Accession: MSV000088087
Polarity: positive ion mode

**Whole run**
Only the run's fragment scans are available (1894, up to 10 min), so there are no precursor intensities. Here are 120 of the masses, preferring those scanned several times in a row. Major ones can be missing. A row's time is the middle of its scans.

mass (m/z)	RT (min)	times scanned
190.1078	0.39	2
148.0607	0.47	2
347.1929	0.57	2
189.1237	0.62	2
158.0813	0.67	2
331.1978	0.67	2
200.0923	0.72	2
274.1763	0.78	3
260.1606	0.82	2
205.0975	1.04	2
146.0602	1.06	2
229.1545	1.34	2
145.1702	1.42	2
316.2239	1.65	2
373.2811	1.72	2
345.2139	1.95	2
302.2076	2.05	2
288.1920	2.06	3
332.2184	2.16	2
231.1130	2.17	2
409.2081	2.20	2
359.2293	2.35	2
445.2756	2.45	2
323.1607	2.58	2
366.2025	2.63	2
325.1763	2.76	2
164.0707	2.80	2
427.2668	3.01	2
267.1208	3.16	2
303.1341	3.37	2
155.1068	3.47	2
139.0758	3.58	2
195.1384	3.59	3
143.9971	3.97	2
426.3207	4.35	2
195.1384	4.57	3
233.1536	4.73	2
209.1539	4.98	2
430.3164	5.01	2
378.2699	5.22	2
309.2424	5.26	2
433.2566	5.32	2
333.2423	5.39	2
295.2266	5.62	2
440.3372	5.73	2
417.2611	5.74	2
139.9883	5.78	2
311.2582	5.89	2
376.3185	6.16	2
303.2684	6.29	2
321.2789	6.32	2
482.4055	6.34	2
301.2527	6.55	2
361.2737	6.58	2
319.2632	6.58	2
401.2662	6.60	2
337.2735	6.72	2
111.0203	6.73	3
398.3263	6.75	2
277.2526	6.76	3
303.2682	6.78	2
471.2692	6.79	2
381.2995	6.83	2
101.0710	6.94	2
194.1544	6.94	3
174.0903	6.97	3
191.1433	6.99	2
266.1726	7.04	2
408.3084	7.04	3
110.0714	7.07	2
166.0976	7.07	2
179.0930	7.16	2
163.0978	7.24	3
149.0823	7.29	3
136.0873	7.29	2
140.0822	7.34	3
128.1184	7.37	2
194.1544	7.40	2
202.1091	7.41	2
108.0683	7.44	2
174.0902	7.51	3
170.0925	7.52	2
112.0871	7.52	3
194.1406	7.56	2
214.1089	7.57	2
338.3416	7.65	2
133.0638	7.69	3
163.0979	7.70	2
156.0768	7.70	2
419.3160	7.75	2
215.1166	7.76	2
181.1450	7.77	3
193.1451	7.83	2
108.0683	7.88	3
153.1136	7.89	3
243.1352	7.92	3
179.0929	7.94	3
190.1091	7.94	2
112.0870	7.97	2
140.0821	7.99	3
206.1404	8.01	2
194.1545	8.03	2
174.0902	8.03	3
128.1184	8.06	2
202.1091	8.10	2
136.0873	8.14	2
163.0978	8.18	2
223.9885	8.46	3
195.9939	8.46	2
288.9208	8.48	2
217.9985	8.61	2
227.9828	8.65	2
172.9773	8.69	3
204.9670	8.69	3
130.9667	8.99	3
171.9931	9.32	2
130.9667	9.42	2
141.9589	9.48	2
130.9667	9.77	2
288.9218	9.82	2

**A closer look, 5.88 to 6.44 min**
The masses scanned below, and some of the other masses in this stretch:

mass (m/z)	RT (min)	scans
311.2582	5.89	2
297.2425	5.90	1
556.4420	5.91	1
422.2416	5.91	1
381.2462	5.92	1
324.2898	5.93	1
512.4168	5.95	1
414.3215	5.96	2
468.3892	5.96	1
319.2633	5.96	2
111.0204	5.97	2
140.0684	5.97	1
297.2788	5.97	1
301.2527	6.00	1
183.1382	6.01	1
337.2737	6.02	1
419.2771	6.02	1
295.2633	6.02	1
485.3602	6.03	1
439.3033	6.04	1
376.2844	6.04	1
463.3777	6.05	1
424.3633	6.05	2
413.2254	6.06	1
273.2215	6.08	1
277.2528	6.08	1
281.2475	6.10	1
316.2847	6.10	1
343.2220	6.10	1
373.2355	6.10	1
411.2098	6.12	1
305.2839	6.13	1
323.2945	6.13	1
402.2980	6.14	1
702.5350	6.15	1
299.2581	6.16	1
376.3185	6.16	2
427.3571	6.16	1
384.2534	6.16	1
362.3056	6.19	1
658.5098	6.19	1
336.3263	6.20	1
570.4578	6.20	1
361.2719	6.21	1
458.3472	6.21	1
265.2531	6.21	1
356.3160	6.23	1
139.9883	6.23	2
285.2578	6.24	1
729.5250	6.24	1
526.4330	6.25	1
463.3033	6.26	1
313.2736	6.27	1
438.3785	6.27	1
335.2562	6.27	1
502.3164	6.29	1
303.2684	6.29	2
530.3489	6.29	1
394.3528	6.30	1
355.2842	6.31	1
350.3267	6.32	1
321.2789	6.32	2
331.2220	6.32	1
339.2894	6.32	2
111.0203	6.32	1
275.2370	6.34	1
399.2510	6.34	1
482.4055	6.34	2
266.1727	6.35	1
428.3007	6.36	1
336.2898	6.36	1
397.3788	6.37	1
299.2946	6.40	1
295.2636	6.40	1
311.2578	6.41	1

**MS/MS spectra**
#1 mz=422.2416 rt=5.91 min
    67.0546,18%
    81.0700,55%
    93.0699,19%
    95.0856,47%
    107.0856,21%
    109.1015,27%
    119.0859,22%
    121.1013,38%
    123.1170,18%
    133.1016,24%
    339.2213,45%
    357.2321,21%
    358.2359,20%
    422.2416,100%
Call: Fragments with one fitting formula: 133.1016 C10H13+, 123.1170 C9H15+, 121.1013 C9H13+, 119.0859 C9H11+, 109.1015 C8H13+, 107.0856 C8H11+, 95.0856 C7H11+, 93.0699 C7H9+, 81.0700 C6H9+, 67.0546 C5H7+. Candidate ion formulas, none certain: C18H37N3O6P+, score 0.08. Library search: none.

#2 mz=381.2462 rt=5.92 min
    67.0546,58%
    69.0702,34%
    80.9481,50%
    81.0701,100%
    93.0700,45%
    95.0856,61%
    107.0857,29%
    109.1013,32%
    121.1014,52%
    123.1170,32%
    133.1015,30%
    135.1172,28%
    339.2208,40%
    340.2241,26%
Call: Fragments with one fitting formula: 135.1172 C10H15+, 133.1015 C10H13+, 123.1170 C9H15+, 121.1014 C9H13+, 109.1013 C8H13+, 107.0857 C8H11+, 95.0856 C7H11+, 93.0700 C7H9+, 81.0701 C6H9+, 69.0702 C5H9+, 67.0546 C5H7+. Candidate ion formulas, none certain: C22H37O3S+, score 0.18. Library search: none.

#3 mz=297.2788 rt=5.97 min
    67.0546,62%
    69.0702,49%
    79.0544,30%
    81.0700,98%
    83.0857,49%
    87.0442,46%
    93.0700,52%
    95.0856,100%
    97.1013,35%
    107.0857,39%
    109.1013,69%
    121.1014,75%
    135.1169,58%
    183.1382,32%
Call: Likely formula C19H36O2 ([M+H]+, ion C19H37O2+).
Peak assignments: 183.1382 C11H19O2+; 135.1169 C10H15+; 121.1014 C9H13+; 109.1013 C8H13+; 107.0857 C8H11+; 97.1013 C7H13+; 95.0856 C7H11+; 93.0700 C7H9+; 87.0442 C4H7O2+; 83.0857 C6H11+; 81.0700 C6H9+; 79.0544 C6H7+; 69.0702 C5H9+; 67.0546 C5H7+

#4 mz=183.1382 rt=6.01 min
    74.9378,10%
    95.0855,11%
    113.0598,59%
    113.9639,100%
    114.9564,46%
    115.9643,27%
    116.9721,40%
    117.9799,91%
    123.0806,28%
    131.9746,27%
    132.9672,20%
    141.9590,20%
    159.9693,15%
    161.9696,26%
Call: Ion formula probably C11H19O2+. Some main peaks are unassigned, so the spectrum may be mixed.

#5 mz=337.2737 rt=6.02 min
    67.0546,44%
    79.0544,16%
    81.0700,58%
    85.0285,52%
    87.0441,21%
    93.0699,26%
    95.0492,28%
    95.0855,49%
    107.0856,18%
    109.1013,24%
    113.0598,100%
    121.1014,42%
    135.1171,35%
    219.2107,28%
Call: The ion is C21H37O3+.
Peak assignments: 219.2107 C16H27+; 135.1171 C10H15+; 121.1014 C9H13+; 113.0598 C6H9O2+; 109.1013 C8H13+; 107.0856 C8H11+; 95.0855 C7H11+; 95.0492 C6H7O+; 93.0699 C7H9+; 87.0441 C4H7O2+; 85.0285 C4H5O2+; 81.0700 C6H9+; 79.0544 C6H7+; 67.0546 C5H7+

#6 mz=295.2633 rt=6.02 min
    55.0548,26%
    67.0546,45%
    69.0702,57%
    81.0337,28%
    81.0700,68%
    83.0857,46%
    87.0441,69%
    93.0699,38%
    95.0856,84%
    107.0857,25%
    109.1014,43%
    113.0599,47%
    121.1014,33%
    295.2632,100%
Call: The ion is C19H35O2+.
Peak assignments: 295.2632 C19H35O2+ precursor; 121.1014 C9H13+; 113.0599 C6H9O2+; 109.1014 C8H13+; 107.0857 C8H11+; 95.0856 C7H11+; 93.0699 C7H9+; 87.0441 C4H7O2+; 83.0857 C6H11+; 81.0700 C6H9+; 81.0337 C5H5O+; 69.0702 C5H9+; 67.0546 C5H7+; 55.0548 C4H7+

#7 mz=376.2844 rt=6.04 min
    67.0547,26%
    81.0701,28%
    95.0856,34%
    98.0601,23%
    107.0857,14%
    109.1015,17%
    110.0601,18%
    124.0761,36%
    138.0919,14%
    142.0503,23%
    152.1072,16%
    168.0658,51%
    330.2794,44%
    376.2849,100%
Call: The ion is C23H38NO3+.
Peak assignments: 376.2849 C23H38NO3+ precursor; 330.2794 C22H36NO+ loss of CH2O2; 168.0658 C8H10NO3+; 152.1072 C9H14NO+; 142.0503 C6H8NO3+; 138.0919 C8H12NO+; 124.0761 C7H10NO+; 110.0601 C6H8NO+; 109.1015 C8H13+; 107.0857 C8H11+; 98.0601 C5H8NO+; 95.0856 C7H11+; 81.0701 C6H9+; 67.0547 C5H7+

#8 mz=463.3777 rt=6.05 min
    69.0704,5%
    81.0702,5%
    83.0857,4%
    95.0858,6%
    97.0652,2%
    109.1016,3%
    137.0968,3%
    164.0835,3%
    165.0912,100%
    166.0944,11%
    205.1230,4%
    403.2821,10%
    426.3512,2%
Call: Likely formula C29H50O4 ([M+H]+, ion C29H51O4+).
Chance of each structure for C29H50O4 [M+H]+: Cc1c(C)c2c(c(C)c1O)CCC(C)(CCCC(C)CCCC(C)(O)CCCC(C)(C)O)O2, p=0.18; Cc1c(C)c2c(c(C)c1O)CCC(C)(CCCC(C)CC(O)CC(C)CCCC(C)(C)O)O2, p=0.05; CC1=C(C)C(=O)C(CCC(C)(O)CCCC(C)CCCC(C)CCCC(C)CO)=C(C)C1=O, p=0.05; other, p=0.72
Peak assignments: 205.1230 C13H17O2+; 165.0912 C10H13O2+; 95.0858 C7H11+; 81.0702 C6H9+; 69.0704 C5H9+

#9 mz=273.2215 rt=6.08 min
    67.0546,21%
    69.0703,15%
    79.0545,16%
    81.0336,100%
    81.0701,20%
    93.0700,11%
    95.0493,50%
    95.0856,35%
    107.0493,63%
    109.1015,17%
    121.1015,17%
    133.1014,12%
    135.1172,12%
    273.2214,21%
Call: The ion is C19H29O+.
Peak assignments: 273.2214 C19H29O+ precursor; 135.1172 C10H15+; 133.1014 C10H13+; 121.1015 C9H13+; 109.1015 C8H13+; 107.0493 C7H7O+; 95.0856 C7H11+; 95.0493 C6H7O+; 93.0700 C7H9+; 81.0701 C6H9+; 81.0336 C5H5O+; 79.0545 C6H7+; 69.0703 C5H9+; 67.0546 C5H7+

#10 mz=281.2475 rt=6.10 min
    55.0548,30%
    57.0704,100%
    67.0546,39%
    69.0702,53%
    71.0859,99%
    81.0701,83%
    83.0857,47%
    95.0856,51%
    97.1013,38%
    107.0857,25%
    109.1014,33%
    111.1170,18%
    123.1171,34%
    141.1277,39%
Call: The ion is C18H33O2+.
Peak assignments: 141.1277 C9H17O+; 123.1171 C9H15+; 111.1170 C8H15+; 109.1014 C8H13+; 107.0857 C8H11+; 97.1013 C7H13+; 95.0856 C7H11+; 83.0857 C6H11+; 81.0701 C6H9+; 71.0859 C5H11+; 69.0702 C5H9+; 67.0546 C5H7+; 57.0704 C4H9+; 55.0548 C4H7+

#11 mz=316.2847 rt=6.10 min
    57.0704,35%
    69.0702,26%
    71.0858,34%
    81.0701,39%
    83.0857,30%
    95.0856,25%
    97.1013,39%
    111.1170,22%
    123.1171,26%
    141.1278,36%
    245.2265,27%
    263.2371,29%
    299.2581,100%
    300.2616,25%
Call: Level 3: related to the [M+NH4]+ ion of Neodihydroprotolichesterinic acid, CC1C(=O)OC(CCCCCCCCCC(C)(C)C)C1C(=O)O, with -CO (-27.9949 Da). Likely C18H34O3, observed as [M+NH4]+. The formula is firmer than the structure.
Peak assignments: 299.2581 C18H35O3+ loss of NH3; 263.2371 C18H31O+ loss of 2 H2O + NH3; 245.2265 C18H29+; 123.1171 C9H15+; 111.1170 C8H15+; 97.1013 C7H13+; 95.0856 C7H11+; 83.0857 C6H11+; 81.0701 C6H9+; 71.0858 C5H11+; 69.0702 C5H9+; 57.0704 C4H9+

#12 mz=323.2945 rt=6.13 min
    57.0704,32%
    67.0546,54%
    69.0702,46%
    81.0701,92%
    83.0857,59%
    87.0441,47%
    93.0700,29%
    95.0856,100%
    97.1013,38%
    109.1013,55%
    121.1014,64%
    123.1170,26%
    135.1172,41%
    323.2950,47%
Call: The ion is C21H39O2+. Likely class: Fatty Acyls.
Peak assignments: 323.2950 C21H39O2+ precursor; 135.1172 C10H15+; 123.1170 C9H15+; 121.1014 C9H13+; 109.1013 C8H13+; 97.1013 C7H13+; 95.0856 C7H11+; 93.0700 C7H9+; 87.0441 C4H7O2+; 83.0857 C6H11+; 81.0701 C6H9+; 69.0702 C5H9+; 67.0546 C5H7+; 57.0704 C4H9+

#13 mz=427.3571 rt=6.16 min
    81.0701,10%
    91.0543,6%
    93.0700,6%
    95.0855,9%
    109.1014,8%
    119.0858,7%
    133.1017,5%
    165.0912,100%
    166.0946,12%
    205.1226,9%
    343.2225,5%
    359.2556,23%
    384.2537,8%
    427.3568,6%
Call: Ion formula probably C29H47O2+.
Peak assignments: 427.3568 C29H47O2+ precursor; 205.1226 C13H17O2+; 165.0912 C10H13O2+; 133.1017 C10H13+; 119.0858 C9H11+; 109.1014 C8H13+; 95.0855 C7H11+; 93.0700 C7H9+; 91.0543 C7H7+; 81.0701 C6H9+

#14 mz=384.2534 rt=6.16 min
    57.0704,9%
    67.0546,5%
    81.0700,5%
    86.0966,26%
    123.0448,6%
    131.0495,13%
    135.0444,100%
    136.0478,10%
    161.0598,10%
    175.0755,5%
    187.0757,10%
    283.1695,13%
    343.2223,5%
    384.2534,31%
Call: Neutral formula C24H33NO3 ([M+H]+); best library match guineensine, SMILES CC(C)CNC(=O)C=CC=CCCCCCCC=Cc1ccc2c(c1)OCO2. Chain, branch and double-bond positions are not determined.
Peak assignments: 384.2534 C24H34NO3+ precursor; 283.1695 C19H23O2+; 187.0757 C12H11O2+; 175.0755 C11H11O2+; 161.0598 C10H9O2+; 135.0444 C8H7O2+; 131.0495 C9H7O+; 123.0448 C7H7O2+; 86.0966 C5H12N+; 81.0700 C6H9+; 67.0546 C5H7+; 57.0704 C4H9+

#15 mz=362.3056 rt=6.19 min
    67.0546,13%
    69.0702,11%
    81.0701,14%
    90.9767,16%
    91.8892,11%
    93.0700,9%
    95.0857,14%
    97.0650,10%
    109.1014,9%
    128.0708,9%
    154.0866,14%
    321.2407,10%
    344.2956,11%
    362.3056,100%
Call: The ion is C23H40NO2+.
Peak assignments: 362.3056 C23H40NO2+ precursor; 344.2956 C23H38NO+ loss of H2O; 154.0866 C8H12NO2+; 128.0708 C6H10NO2+; 109.1014 C8H13+; 97.0650 C6H9O+; 95.0857 C7H11+; 93.0700 C7H9+; 81.0701 C6H9+; 69.0702 C5H9+; 67.0546 C5H7+

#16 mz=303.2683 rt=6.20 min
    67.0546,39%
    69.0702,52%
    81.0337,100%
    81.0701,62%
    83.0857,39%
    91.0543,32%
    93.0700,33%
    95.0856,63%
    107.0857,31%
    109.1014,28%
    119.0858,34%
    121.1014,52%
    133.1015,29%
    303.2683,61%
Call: The ion is C21H35O+.
Peak assignments: 303.2683 C21H35O+ precursor; 133.1015 C10H13+; 121.1014 C9H13+; 119.0858 C9H11+; 109.1014 C8H13+; 107.0857 C8H11+; 95.0856 C7H11+; 93.0700 C7H9+; 91.0543 C7H7+; 83.0857 C6H11+; 81.0701 C6H9+; 81.0337 C5H5O+; 69.0702 C5H9+; 67.0546 C5H7+

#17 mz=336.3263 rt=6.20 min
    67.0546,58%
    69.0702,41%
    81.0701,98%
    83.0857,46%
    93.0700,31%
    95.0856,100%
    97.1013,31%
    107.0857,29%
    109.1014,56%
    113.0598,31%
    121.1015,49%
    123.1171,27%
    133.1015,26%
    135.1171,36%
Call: The ion is C22H42NO+.
Peak assignments: 135.1171 C10H15+; 133.1015 C10H13+; 123.1171 C9H15+; 121.1015 C9H13+; 109.1014 C8H13+; 107.0857 C8H11+; 97.1013 C7H13+; 95.0856 C7H11+; 93.0700 C7H9+; 83.0857 C6H11+; 81.0701 C6H9+; 69.0702 C5H9+; 67.0546 C5H7+

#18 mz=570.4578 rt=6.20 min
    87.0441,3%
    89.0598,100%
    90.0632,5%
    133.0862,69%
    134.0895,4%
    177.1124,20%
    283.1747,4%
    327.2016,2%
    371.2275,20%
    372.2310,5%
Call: Likely formula C29H60O9 ([M+NH4]+, ion C29H64NO9+).
Chance of each structure for C29H60O9 [M+NH4]+: CCCCCCCCCCCC(C)OCCOCCOCCOCCOCCOCCOCCOCCO, p=0.26; CCCCCCCCCCCCCOCCOCCOCCOCCOCCOCCOCCOCCO, p=0.14; CCCCCCCCCCC(CC)OCCOCCOCCOCCOCCOCCOCCOCCO (in silico), p=0.04; CCCCCCC(CCCCCC)OCCOCCOCCOCCOCCOCCOCCOCCO (in silico), p=0.03; other, p=0.53
Peak assignments: 371.2275 C16H35O9+; 283.1747 C12H27O7+; 177.1124 C8H17O4+; 133.0862 C6H13O3+; 89.0598 C4H9O2+

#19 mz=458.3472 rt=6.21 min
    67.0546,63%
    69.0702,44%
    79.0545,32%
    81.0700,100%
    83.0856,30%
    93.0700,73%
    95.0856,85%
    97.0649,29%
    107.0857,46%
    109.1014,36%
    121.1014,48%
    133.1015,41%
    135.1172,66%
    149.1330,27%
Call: Likely formula C25H44O6 ([M+NH4]+, ion C25H48NO6+).
Peak assignments: 149.1330 C11H17+; 135.1172 C10H15+; 133.1015 C10H13+; 121.1014 C9H13+; 109.1014 C8H13+; 107.0857 C8H11+; 97.0649 C6H9O+; 95.0856 C7H11+; 93.0700 C7H9+; 83.0856 C6H11+; 81.0700 C6H9+; 79.0545 C6H7+; 69.0702 C5H9+; 67.0546 C5H7+

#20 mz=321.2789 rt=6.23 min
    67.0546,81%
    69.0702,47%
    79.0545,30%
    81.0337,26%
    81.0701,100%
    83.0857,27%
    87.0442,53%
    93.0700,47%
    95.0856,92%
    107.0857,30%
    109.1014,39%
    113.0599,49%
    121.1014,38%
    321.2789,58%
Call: The ion is C21H37O2+.
Peak assignments: 321.2789 C21H37O2+ precursor; 121.1014 C9H13+; 113.0599 C6H9O2+; 109.1014 C8H13+; 107.0857 C8H11+; 95.0856 C7H11+; 93.0700 C7H9+; 87.0442 C4H7O2+; 83.0857 C6H11+; 81.0701 C6H9+; 81.0337 C5H5O+; 79.0545 C6H7+; 69.0702 C5H9+; 67.0546 C5H7+

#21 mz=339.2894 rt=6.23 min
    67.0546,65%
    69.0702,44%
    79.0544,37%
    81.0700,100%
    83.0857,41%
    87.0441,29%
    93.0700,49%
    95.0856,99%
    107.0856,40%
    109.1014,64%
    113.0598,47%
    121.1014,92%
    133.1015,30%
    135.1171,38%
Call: The ion is C21H39O3+.
Peak assignments: 135.1171 C10H15+; 133.1015 C10H13+; 121.1014 C9H13+; 113.0598 C6H9O2+; 109.1014 C8H13+; 107.0856 C8H11+; 95.0856 C7H11+; 93.0700 C7H9+; 87.0441 C4H7O2+; 83.0857 C6H11+; 81.0700 C6H9+; 79.0544 C6H7+; 69.0702 C5H9+; 67.0546 C5H7+

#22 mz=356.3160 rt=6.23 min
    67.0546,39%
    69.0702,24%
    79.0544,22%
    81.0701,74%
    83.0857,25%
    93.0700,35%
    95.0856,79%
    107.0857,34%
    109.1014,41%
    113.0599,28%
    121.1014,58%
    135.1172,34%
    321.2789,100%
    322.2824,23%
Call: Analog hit: MG 18:2 | [M+NH4]+ | delta -15.9949 | -O. Formula C21H38O3, [M+NH4]+. The link is tentative.
Peak assignments: 321.2789 C21H37O2+ loss of H2O + NH3; 135.1172 C10H15+; 121.1014 C9H13+; 109.1014 C8H13+; 107.0857 C8H11+; 95.0856 C7H11+; 93.0700 C7H9+; 83.0857 C6H11+; 81.0701 C6H9+; 79.0544 C6H7+; 69.0702 C5H9+; 67.0546 C5H7+

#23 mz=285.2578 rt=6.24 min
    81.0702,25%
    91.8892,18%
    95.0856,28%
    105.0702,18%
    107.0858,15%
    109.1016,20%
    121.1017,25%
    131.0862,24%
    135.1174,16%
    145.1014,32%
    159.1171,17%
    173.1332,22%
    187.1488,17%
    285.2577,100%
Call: The ion is C21H33+.
Peak assignments: 285.2577 C21H33+ precursor; 187.1488 C14H19+ loss of C7H14; 173.1332 C13H17+; 159.1171 C12H15+; 145.1014 C11H13+; 135.1174 C10H15+; 131.0862 C10H11+; 121.1017 C9H13+; 109.1016 C8H13+; 107.0858 C8H11+; 105.0702 C8H9+; 95.0856 C7H11+; 81.0702 C6H9+

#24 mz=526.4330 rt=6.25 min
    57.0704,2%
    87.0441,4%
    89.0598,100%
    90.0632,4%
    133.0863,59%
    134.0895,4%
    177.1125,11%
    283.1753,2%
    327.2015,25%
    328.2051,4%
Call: Likely formula C27H56O8 ([M+NH4]+, ion C27H60NO8+). Likely class: Organooxygen compounds.
Chance of each structure for C27H56O8 [M+NH4]+: CCCCCCCCCCCCCOCCOCCOCCOCCOCCOCCOCCO, p=0.19; CCCCCCCCCCCC(C)OCCOCCOCCOCCOCCOCCOCCO (in silico), p=0.10; other, p=0.71
Peak assignments: 327.2015 C14H31O8+

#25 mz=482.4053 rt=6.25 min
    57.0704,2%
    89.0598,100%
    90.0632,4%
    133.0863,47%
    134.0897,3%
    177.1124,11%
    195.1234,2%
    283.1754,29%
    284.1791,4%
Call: Likely formula C25H52O7 ([M+NH4]+, ion C25H56NO7+). Likely class: Organooxygen compounds.
Chance of each structure for C25H52O7 [M+NH4]+: CCCCCCCCCCCCCOCCOCCOCCOCCOCCOCCO, p=0.28; CCCCCCCCCCCC(C)OCCOCCOCCOCCOCCOCCO (in silico), p=0.06; other, p=0.66
Peak assignments: 283.1754 C12H27O7+

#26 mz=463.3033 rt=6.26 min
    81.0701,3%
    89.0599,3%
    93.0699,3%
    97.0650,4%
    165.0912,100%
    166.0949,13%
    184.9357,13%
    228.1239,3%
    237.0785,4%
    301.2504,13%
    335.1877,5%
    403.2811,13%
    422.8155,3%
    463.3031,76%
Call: Elutes with scan 19, and the two masses fit one molecule, C25H44O6, as [M+NH4]+ there and [M+Na]+ here. The ion is then C25H44NaO6+.
Peak assignments: 463.3031 C25H44NaO6+ precursor; 301.2504 C19H34NaO+; 165.0912 C10H13O2+

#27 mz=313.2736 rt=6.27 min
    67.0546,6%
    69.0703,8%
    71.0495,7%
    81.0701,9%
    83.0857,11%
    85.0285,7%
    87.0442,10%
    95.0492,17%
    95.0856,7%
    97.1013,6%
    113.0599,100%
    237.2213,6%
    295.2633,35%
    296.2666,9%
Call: The ion is C19H37O3+.
Peak assignments: 295.2633 C19H35O2+ loss of H2O; 237.2213 C16H29O+ loss of C3H8O2; 113.0599 C6H9O2+; 97.1013 C7H13+; 95.0856 C7H11+; 95.0492 C6H7O+; 87.0442 C4H7O2+; 85.0285 C4H5O2+; 83.0857 C6H11+; 81.0701 C6H9+; 71.0495 C4H7O+; 69.0703 C5H9+; 67.0546 C5H7+

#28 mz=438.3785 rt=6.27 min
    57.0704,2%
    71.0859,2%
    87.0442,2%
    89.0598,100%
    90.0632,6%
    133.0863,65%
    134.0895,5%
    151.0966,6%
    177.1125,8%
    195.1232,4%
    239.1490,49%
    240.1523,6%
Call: Likely formula C23H48O6 ([M+NH4]+, ion C23H52NO6+).
Chance of each structure for C23H48O6 [M+NH4]+: 2-[2-[2-[2-(2-tridecoxyethoxy)ethoxy]ethoxy]ethoxy]ethanol, CCCCCCCCCCCCCOCCOCCOCCOCCOCCO, p=0.22; CCCCCCCCCCCC(C)OCCOCCOCCOCCOCCO (in silico), p=0.05; other, p=0.73
Peak assignments: 239.1490 C10H23O6+; 151.0966 C6H15O4+

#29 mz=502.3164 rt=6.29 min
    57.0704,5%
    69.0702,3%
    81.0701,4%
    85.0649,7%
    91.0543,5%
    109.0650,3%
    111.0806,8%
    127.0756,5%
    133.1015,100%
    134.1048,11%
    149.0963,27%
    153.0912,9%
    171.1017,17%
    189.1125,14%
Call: [M+NH4]+ of C29H40O6; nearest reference CCCc1ccc(C2OC(C(O)CO)C3OC(c4ccc(CCC)cc4)OC(CCC)C3O2)cc1, or a close isomer.
Peak assignments: 189.1125 C9H17O4+; 171.1017 C9H15O3+; 153.0912 C9H13O2+; 149.0963 C10H13O+; 133.1015 C10H13+; 109.0650 C7H9O+; 91.0543 C7H7+; 85.0649 C5H9O+

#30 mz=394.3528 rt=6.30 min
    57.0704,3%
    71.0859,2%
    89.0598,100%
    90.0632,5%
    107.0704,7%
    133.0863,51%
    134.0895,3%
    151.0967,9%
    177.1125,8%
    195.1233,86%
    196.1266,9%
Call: Likely formula C21H44O5 ([M+NH4]+, ion C21H48NO5+).
Chance of each structure for C21H44O5 [M+NH4]+: 2-[2-[2-(2-tridecoxyethoxy)ethoxy]ethoxy]ethanol, CCCCCCCCCCCCCOCCOCCOCCOCCO, p=0.13; 2-[2-[2-(2-tridecan-7-yloxyethoxy)ethoxy]ethoxy]ethanol, CCCCCCC(CCCCCC)OCCOCCOCCOCCO, p=0.06; CCCCCCCCCCCC(C)OCCOCCOCCOCCO (in silico), p=0.04; other, p=0.77
Peak assignments: 195.1233 C8H19O5+; 151.0967 C6H15O4+; 107.0704 C4H11O3+

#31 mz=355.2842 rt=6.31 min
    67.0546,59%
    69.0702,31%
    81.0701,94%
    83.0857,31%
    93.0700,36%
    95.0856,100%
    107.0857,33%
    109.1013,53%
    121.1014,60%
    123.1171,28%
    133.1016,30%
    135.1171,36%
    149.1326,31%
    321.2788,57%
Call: The ion is C21H39O4+.
Chance of each structure for C21H40O5 [M+H-H2O]+: 11-hydroxyhenicosanedioic acid, O=C(O)CCCCCCCCCC(O)CCCCCCCCCC(=O)O, p=0.11; other, p=0.89
Peak assignments: 149.1326 C11H17+; 135.1171 C10H15+; 133.1016 C10H13+; 123.1171 C9H15+; 121.1014 C9H13+; 109.1013 C8H13+; 107.0857 C8H11+; 95.0856 C7H11+; 93.0700 C7H9+; 83.0857 C6H11+; 81.0701 C6H9+; 69.0702 C5H9+; 67.0546 C5H7+

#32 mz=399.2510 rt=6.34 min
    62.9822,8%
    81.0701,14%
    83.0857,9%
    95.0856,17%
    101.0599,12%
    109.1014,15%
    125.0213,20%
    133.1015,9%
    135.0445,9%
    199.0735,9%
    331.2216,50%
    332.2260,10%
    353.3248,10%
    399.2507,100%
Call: Fragments with one fitting formula: 133.1015 C10H13+, 109.1014 C8H13+, 101.0599 C5H9O2+, 95.0856 C7H11+, 83.0857 C6H11+, 81.0701 C6H9+. No formula scored well. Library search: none.

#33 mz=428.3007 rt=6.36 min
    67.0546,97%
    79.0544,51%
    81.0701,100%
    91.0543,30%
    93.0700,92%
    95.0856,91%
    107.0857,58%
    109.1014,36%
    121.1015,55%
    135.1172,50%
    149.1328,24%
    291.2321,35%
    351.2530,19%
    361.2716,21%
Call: Likely formula C23H38O6 ([M+NH4]+, ion C23H42NO6+).
Peak assignments: 351.2530 C21H35O4+ loss of C2H7NO2; 291.2321 C19H31O2+; 149.1328 C11H17+; 135.1172 C10H15+; 121.1015 C9H13+; 109.1014 C8H13+; 107.0857 C8H11+; 95.0856 C7H11+; 93.0700 C7H9+; 91.0543 C7H7+; 81.0701 C6H9+; 79.0544 C6H7+; 67.0546 C5H7+

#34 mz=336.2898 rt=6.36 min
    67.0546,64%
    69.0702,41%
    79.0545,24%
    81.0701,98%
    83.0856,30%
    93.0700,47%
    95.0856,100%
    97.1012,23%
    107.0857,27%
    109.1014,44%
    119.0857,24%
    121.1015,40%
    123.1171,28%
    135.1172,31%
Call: The ion is C21H38NO2+.
Peak assignments: 135.1172 C10H15+; 123.1171 C9H15+; 121.1015 C9H13+; 119.0857 C9H11+; 109.1014 C8H13+; 107.0857 C8H11+; 97.1012 C7H13+; 95.0856 C7H11+; 93.0700 C7H9+; 83.0856 C6H11+; 81.0701 C6H9+; 79.0545 C6H7+; 69.0702 C5H9+; 67.0546 C5H7+

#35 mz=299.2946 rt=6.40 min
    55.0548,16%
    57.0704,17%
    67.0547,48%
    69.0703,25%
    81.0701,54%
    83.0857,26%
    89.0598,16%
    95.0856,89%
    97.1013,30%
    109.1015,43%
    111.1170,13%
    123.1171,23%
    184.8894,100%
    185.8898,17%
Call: Likely formula C19H38O2 ([M+H]+, ion C19H39O2+).
Chance of each structure for C19H38O2 [M+H]+: nonadec-10-ene-1,2-diol, CCCCCCCCC=CCCCCCCCC(O)CO, p=0.07; 10-hydroxynonadecan-2-one, CCCCCCCCCC(O)CCCCCCCC(C)=O, p=0.05; other, p=0.88
Peak assignments: 123.1171 C9H15+; 111.1170 C8H15+; 109.1015 C8H13+; 97.1013 C7H13+; 95.0856 C7H11+; 83.0857 C6H11+; 81.0701 C6H9+; 69.0703 C5H9+; 67.0547 C5H7+; 57.0704 C4H9+; 55.0548 C4H7+

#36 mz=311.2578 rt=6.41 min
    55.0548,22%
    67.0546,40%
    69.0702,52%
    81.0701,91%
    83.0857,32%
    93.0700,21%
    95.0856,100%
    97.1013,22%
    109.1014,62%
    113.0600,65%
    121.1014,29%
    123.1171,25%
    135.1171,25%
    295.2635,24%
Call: Ion formula probably C19H35O3+. This ion alone may not settle the call.
Peak assignments: 135.1171 C10H15+; 123.1171 C9H15+; 121.1014 C9H13+; 113.0600 C6H9O2+; 109.1014 C8H13+; 97.1013 C7H13+; 95.0856 C7H11+; 93.0700 C7H9+; 83.0857 C6H11+; 81.0701 C6H9+; 69.0702 C5H9+; 67.0546 C5H7+; 55.0548 C4H7+

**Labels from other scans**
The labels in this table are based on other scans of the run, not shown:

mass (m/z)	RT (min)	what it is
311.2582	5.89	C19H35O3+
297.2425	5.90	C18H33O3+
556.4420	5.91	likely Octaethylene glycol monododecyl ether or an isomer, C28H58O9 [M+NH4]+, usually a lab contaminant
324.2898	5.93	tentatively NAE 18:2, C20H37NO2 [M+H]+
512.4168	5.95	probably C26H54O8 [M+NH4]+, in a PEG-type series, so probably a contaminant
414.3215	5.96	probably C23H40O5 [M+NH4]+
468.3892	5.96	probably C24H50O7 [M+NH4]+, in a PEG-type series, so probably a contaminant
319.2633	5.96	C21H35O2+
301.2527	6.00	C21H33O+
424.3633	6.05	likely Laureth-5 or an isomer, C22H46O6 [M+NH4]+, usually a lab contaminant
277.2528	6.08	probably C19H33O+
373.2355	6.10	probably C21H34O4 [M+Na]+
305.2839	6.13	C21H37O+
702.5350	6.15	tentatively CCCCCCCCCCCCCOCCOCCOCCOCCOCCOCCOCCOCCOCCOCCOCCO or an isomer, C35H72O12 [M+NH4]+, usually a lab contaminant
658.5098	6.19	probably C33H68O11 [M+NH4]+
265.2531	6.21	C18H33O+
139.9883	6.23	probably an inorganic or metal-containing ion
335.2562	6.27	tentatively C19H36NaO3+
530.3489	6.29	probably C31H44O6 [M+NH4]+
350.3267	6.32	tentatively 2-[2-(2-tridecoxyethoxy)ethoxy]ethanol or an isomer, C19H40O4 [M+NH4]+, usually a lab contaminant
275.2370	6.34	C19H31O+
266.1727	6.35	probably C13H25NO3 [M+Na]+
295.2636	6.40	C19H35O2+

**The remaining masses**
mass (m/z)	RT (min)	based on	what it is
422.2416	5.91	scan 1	no label
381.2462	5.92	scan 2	no label
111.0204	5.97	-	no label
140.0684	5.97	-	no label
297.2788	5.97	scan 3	probably C19H36O2 [M+H]+
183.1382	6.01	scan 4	tentatively C11H19O2+ (the spectrum may be mixed)
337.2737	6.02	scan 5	C21H37O3+
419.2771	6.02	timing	probably [M+Na]+ of the molecule that gives 414.3215 (C23H40O5)
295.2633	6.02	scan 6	C19H35O2+
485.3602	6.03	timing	probably [M+Na]+ of the molecule that gives 463.3777 (C29H50O4)
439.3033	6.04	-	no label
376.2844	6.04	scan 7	C23H38NO3+
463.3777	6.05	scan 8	probably C29H50O4 [M+H]+
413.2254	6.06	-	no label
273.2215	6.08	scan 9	C19H29O+
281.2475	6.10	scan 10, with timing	probably [M+H-H2O]+ of the molecule that gives 316.2847 (C18H34O3)
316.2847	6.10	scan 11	probably C18H34O3 [M+NH4]+
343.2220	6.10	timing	probably [M+2Na-H]+ of the molecule that gives 316.2847 (C18H34O3)
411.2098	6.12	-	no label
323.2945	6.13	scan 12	C21H39O2+
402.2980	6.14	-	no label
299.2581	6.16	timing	probably [M+H]+ of the molecule that gives 316.2847 (C18H34O3)
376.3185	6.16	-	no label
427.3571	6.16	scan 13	tentatively C29H47O2+
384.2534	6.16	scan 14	putatively guineensine or an isomer, C24H33NO3 [M+H]+
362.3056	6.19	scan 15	C23H40NO2+
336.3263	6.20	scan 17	C22H42NO+
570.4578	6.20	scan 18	probably C29H60O9 [M+NH4]+, in a PEG-type series, so probably a contaminant
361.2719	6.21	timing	probably [M+Na]+ of the molecule that gives 356.3160 (C21H38O3)
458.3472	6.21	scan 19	probably C25H44O6 [M+NH4]+
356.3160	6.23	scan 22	probably C21H38O3 [M+NH4]+
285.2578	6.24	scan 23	C21H33+
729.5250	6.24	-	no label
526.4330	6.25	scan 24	probably C27H56O8 [M+NH4]+, in a PEG-type series, so probably a contaminant
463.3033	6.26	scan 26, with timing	probably [M+Na]+ of the molecule that gives 458.3472 (C25H44O6)
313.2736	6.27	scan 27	C19H37O3+
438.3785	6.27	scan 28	probably C23H48O6 [M+NH4]+, in a PEG-type series, so probably a contaminant
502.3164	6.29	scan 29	tentatively CCCc1ccc(C2OC(C(O)CO)C3OC(c4ccc(CCC)cc4)OC(CCC)C3O2)cc1 or an isomer, C29H40O6 [M+NH4]+
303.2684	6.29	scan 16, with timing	probably [M+H-2H2O]+ of the molecule that gives 356.3160 (C21H38O3)
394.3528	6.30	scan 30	probably C21H44O5 [M+NH4]+, in a PEG-type series, so probably a contaminant
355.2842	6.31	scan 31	C21H39O4+
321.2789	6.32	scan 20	C21H37O2+
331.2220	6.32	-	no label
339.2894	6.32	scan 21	C21H39O3+
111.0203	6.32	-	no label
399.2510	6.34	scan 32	no label
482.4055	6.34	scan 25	probably C25H52O7 [M+NH4]+, in a PEG-type series, so probably a contaminant
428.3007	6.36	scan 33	probably C23H38O6 [M+NH4]+
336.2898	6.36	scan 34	C21H38NO2+
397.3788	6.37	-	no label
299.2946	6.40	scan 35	probably C19H38O2 [M+H]+
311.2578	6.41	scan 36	tentatively C19H35O3+

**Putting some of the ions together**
- At 5.96 min, 2 masses probably come from one molecule, C23H40O5: 414.3215 [M+NH4]+ and 419.2771 [M+Na]+.
- At 6.05 min, 2 masses probably come from one molecule, C29H50O4: 463.3777 [M+H]+ and 485.3602 [M+Na]+.
- At 6.10 min, 4 masses probably come from one molecule, C18H34O3: 316.2847 [M+NH4]+, 299.2581 [M+H]+, 281.2475 [M+H-H2O]+ and 343.2220 [M+2Na-H]+.
- At 6.21 min, 2 masses probably come from one molecule, C25H44O6: 458.3472 [M+NH4]+ and 463.3033 [M+Na]+.
- At 6.23 min, 3 masses probably come from one molecule, C21H38O3: 356.3160 [M+NH4]+, 361.2719 [M+Na]+ and 303.2684 [M+H-2H2O]+.